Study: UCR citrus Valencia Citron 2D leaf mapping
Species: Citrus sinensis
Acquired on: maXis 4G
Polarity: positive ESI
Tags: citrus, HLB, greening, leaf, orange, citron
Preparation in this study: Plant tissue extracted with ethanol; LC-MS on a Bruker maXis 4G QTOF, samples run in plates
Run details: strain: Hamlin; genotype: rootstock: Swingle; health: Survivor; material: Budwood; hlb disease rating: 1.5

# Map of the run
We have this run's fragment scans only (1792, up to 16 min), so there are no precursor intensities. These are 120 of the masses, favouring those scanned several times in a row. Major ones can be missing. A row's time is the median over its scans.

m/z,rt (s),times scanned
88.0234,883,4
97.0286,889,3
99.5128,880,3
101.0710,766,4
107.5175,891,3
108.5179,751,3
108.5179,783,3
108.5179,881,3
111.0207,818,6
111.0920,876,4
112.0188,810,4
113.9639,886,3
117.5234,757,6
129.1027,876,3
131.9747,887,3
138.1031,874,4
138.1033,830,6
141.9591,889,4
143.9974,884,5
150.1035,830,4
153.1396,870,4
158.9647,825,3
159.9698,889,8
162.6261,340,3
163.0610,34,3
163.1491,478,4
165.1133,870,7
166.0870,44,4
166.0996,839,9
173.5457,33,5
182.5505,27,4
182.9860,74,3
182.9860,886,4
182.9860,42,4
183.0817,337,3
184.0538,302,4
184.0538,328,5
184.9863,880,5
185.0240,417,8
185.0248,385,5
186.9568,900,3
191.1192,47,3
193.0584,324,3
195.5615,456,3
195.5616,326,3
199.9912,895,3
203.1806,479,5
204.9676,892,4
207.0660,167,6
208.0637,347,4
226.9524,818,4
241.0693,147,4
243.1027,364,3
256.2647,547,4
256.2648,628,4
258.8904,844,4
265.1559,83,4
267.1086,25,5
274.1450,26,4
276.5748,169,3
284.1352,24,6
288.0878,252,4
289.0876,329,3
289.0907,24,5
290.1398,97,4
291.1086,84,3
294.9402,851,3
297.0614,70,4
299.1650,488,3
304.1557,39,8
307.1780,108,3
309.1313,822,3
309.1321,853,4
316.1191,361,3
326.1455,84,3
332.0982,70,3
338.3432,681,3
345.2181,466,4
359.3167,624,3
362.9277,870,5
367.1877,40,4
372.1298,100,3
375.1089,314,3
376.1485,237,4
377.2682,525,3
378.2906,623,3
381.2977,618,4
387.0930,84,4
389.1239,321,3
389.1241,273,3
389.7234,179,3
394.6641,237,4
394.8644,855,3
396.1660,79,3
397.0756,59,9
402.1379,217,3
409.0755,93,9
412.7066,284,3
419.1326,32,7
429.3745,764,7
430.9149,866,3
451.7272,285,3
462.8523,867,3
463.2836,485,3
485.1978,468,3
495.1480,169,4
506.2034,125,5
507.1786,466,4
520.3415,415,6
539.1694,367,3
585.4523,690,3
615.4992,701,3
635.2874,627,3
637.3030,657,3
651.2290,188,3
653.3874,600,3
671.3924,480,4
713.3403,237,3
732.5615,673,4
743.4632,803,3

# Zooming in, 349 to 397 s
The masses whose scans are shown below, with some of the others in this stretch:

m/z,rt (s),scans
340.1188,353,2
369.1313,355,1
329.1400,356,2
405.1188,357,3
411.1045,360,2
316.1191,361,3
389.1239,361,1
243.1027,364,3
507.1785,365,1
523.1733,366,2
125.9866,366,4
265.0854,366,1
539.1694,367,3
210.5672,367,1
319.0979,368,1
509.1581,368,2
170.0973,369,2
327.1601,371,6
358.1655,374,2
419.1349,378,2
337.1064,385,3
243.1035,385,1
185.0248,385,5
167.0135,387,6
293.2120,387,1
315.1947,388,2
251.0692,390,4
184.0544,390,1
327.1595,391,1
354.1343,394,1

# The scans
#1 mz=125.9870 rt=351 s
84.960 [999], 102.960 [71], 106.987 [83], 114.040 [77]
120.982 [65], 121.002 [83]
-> Probably not a sample metabolite as such: calcium adduct ion, CaC3H4NO2+. A better scan would help confirm this. (p = 0.79)

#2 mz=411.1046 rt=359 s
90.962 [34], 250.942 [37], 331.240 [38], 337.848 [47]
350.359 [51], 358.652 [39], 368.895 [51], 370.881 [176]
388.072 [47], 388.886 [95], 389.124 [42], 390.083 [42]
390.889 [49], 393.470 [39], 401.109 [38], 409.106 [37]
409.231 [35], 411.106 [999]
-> Ion formula probably C20H20NaO8+. A better scan would help confirm this.

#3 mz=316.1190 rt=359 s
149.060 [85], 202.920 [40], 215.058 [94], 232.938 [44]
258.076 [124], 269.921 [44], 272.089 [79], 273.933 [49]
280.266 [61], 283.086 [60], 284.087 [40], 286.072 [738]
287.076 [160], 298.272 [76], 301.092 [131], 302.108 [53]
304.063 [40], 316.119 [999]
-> Ion formula probably C17H18NO5+. (p = 0.60).
Assigned peaks: m/z 149.060 C9H9O2+; m/z 258.076 C14H12NO4+ (C3H6O lost); m/z 272.089 C15H14NO4+ (C2H4O lost); m/z 286.072 C15H12NO5+ (C2H6 lost); m/z 316.119 C17H18NO5+ (precursor)
Ranked candidates for C17H17NO5 [M+H]+: 17% citpressine II, COc1cc(O)c2c(=O)c3ccc(OC)c(OC)c3n(C)c2c1; 5% Normelicopicine, COc1c(OC)c(OC)c2c(c1O)c(=O)c1ccccc1n2C; 78% not listed

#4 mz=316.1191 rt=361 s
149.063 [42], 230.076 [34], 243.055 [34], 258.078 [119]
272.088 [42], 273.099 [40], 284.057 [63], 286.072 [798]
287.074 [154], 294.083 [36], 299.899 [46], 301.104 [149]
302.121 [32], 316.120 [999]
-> Ion C17H18NO5+, likely [M+H]+ of C17H17NO5; structure open. (p = 0.92). Likely class: Quinolines and derivatives. A better scan would help confirm this.
Assigned peaks: m/z 258.078 C14H12NO4+ (C3H6O lost); m/z 286.072 C15H12NO5+ (C2H6 lost); m/z 316.120 C17H18NO5+ (precursor)

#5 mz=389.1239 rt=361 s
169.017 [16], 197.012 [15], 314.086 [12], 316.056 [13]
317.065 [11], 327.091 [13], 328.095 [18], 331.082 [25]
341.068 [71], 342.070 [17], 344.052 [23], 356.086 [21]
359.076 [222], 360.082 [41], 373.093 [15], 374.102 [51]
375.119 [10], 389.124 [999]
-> [M+H]+ of C20H20O8. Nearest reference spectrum 5-Demethylnobiletin, COc1ccc(-c2cc(=O)c3c(O)c(OC)c(OC)c(OC)c3o2)cc1OC; the fit is partial, so an isomer is as likely. Belongs to Phenylpropanoids and polyketides / Flavonoids.
Assigned peaks: m/z 331.082 C17H15O7+ (C3H6O lost); m/z 341.068 C18H13O7+; m/z 359.076 C18H15O8+ (C2H6 lost); m/z 373.093 C19H17O8+ (CH4 lost); m/z 389.124 C20H21O8+ (precursor)

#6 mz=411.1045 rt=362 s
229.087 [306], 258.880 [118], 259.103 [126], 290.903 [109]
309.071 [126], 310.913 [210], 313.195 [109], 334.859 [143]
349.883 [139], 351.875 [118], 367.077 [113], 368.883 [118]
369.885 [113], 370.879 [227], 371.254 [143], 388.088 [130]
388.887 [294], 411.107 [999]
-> Elutes with scan 5, and the two masses fit one molecule, C20H20O8, as [M+H]+ there and [M+Na]+ here. That would make the ion C20H20NaO8+.

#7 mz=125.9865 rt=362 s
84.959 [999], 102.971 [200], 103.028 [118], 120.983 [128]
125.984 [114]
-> Probably not a sample metabolite as such: calcium adduct ion, CaC3H4NO2+. (p = 0.65)

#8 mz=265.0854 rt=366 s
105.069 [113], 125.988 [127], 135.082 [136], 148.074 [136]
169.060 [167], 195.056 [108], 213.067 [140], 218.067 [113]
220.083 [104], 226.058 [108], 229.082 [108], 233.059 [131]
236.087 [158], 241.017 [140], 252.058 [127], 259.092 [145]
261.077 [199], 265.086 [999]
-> Ion formula C15H14NaO3+; adduct and structure open. Another ion of the same compound would help confirm this.

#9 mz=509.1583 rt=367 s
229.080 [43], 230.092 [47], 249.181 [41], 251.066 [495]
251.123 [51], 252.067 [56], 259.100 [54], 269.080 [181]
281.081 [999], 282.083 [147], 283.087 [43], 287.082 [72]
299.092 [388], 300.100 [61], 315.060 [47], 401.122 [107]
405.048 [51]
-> Ion C29H26NaO7+, likely [M+Na]+ of C29H26O7; structure open. A better scan would help confirm this. (p = 0.83).
Assigned peaks: m/z 251.066 C14H12NaO3+; m/z 281.081 C17H13O4+; m/z 299.092 C17H15O5+; m/z 315.060 C18H12NaO4+

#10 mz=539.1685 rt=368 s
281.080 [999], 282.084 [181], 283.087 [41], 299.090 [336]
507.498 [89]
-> Ion formula C30H28NaO8+; adduct and structure open. (p = 0.99)

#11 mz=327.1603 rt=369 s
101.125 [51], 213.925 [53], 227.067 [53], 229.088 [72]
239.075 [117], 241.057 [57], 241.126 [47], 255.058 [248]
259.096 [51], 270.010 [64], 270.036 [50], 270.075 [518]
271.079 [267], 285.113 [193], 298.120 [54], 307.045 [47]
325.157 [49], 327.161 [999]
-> Ion formula probably C20H23O4+. A better scan would help confirm this.

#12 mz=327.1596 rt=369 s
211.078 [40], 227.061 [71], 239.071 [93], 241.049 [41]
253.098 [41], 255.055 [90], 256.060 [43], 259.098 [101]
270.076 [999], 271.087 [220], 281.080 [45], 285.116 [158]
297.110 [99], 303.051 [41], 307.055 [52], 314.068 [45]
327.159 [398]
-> Ion formula probably C20H23O4+. Much of the strong signal is not assigned to this ion.

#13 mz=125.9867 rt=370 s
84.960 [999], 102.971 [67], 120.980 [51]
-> Likely inorganic or metal-containing ion. (p = 0.80)

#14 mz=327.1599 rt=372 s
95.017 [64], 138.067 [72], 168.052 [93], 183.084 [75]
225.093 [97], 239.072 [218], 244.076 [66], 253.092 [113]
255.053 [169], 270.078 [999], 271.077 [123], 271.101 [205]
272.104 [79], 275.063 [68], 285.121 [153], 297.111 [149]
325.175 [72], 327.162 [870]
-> Ion formula probably C20H23O4+. Much of the strong signal is not assigned to this ion.

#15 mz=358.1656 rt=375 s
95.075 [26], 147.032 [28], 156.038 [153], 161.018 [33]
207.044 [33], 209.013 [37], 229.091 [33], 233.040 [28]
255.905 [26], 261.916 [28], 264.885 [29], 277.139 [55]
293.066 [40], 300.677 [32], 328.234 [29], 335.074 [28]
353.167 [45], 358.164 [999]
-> Ion formula probably C20H24NO5+. A better scan would help confirm this.

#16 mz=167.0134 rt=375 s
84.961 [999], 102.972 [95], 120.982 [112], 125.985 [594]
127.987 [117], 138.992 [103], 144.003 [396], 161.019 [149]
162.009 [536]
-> Likely inorganic or metal-containing ion. (p = 0.80)

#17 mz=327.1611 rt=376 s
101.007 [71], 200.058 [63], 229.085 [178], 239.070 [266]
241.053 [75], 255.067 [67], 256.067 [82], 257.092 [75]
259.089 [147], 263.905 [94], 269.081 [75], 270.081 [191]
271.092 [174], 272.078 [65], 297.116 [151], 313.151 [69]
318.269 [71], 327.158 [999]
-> Ion formula probably C20H23O4+. A better scan would help confirm this.

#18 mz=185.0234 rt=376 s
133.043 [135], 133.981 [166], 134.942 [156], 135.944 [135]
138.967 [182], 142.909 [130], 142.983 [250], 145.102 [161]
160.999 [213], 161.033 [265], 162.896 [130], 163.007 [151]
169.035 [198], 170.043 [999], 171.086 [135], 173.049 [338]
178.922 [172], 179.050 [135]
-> Unassigned.

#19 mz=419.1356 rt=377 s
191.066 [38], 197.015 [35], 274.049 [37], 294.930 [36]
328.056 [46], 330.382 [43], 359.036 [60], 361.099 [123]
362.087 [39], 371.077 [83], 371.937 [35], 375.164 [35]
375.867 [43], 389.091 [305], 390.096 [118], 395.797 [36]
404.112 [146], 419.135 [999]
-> Ion C21H23O9+, likely [M+H]+ of C21H22O9; structure open.

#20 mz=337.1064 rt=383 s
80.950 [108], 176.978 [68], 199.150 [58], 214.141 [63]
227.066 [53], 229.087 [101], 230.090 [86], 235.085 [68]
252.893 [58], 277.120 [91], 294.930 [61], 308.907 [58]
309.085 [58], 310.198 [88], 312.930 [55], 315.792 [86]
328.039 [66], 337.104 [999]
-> Ion formula probably C18H18NaO5+. Another ion of the same compound would help confirm this.

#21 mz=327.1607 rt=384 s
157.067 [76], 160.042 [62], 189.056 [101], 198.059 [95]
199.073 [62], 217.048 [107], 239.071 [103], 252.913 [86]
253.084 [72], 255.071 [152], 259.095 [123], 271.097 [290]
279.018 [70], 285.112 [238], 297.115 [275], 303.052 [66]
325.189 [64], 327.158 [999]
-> Ion formula probably C20H23O4+.

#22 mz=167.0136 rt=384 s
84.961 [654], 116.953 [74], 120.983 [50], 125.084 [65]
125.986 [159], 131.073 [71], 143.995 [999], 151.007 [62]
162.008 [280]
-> Likely inorganic or metal-containing ion. (p = 0.80)

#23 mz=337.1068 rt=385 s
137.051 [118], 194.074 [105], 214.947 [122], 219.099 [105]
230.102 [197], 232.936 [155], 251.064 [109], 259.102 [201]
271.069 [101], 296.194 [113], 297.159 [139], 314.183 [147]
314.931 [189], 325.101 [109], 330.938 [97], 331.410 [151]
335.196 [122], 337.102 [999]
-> Ion formula probably C18H18NaO5+. Another ion of the same compound would help confirm this. Much of the strong signal is not assigned to this ion.

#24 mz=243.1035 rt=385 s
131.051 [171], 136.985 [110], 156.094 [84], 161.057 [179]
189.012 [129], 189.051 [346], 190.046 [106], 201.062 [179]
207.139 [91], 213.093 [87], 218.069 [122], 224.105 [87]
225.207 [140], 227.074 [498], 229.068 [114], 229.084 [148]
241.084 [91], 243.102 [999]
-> Ion formula C15H15O3+; adduct and structure open. A better scan would help confirm this. Much of the strong signal is not assigned to this ion.

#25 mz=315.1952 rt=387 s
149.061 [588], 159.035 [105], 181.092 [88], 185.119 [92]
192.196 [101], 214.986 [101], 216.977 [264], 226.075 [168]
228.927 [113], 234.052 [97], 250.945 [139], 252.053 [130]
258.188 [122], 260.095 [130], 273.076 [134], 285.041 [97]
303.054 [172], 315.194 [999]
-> Ion formula probably C18H28NaO3+. Another ion of the same compound would help confirm this. Much of the strong signal is not assigned to this ion.

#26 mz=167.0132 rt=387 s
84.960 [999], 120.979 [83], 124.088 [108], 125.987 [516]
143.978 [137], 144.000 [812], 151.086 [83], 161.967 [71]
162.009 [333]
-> Likely inorganic or metal-containing ion. (p = 0.80)

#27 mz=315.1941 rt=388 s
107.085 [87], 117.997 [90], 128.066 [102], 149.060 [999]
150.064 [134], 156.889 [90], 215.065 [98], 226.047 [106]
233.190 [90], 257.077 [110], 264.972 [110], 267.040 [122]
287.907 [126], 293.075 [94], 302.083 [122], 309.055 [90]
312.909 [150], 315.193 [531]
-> Ion formula probably C18H28NaO3+. Another ion of the same compound would help confirm this.

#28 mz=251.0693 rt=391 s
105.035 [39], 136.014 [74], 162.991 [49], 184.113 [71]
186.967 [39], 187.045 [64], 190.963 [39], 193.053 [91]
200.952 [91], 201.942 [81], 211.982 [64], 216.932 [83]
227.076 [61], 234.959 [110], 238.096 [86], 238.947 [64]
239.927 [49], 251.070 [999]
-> Ion formula probably C14H12NaO3+. Another ion of the same compound would help confirm this.

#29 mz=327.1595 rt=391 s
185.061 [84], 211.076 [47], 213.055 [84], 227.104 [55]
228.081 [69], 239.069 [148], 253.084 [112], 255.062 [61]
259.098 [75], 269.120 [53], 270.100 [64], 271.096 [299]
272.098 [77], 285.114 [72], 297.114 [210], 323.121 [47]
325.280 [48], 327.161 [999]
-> Ion C20H23O4+, likely [M+H]+ of C20H22O4; structure open.

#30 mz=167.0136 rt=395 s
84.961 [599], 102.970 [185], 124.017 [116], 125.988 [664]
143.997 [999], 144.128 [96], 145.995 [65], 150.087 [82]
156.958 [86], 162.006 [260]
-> Likely inorganic or metal-containing ion. (p = 0.80)

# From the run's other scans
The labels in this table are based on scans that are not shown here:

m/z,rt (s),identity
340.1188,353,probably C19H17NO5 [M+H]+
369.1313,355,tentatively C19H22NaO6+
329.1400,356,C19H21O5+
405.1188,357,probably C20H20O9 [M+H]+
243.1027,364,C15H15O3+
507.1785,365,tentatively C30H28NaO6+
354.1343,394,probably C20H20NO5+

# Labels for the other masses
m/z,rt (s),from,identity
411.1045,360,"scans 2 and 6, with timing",probably [M+Na]+ of the molecule that gives 389.1239 (tentatively 5-Demethylnobiletin or an isomer)
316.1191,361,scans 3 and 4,probably C17H17NO5 [M+H]+
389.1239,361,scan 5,"tentatively 5-Demethylnobiletin or an isomer, C20H20O8 [M+H]+"
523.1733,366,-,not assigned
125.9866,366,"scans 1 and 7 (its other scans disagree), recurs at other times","probably a calcium adduct ion (perhaps background, or a peak's tail)"
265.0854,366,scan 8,probably C15H14NaO3+
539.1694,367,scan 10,C30H28NaO8+
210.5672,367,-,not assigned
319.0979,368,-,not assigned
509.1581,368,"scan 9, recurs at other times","probably C29H26O7 [M+Na]+ (perhaps background, or a peak's tail)"
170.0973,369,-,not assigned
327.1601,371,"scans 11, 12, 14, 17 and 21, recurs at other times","tentatively C20H23O4+ (perhaps background, or a peak's tail)"
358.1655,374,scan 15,tentatively C20H24NO5+
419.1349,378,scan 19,probably C21H22O9 [M+H]+
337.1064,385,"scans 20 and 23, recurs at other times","tentatively C18H18NaO5+ (perhaps background, or a peak's tail)"
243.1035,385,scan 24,probably C15H15O3+ (the spectrum may be mixed)
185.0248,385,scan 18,not assigned
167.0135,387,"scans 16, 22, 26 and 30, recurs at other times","probably an inorganic or metal-containing ion (perhaps background, or a peak's tail)"
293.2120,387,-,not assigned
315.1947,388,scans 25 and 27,tentatively C18H28NaO3+ (the spectrum may be mixed)
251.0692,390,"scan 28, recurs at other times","tentatively C14H12NaO3+ (perhaps background, or a peak's tail)"
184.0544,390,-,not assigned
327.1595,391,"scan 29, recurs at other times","probably C20H22O4 [M+H]+ (perhaps background, or a peak's tail)"

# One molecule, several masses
- At 361 s, 2 masses probably come from one molecule, tentatively 5-Demethylnobiletin or an isomer (C20H20O8): 389.1239 [M+H]+ and 411.1045 [M+Na]+.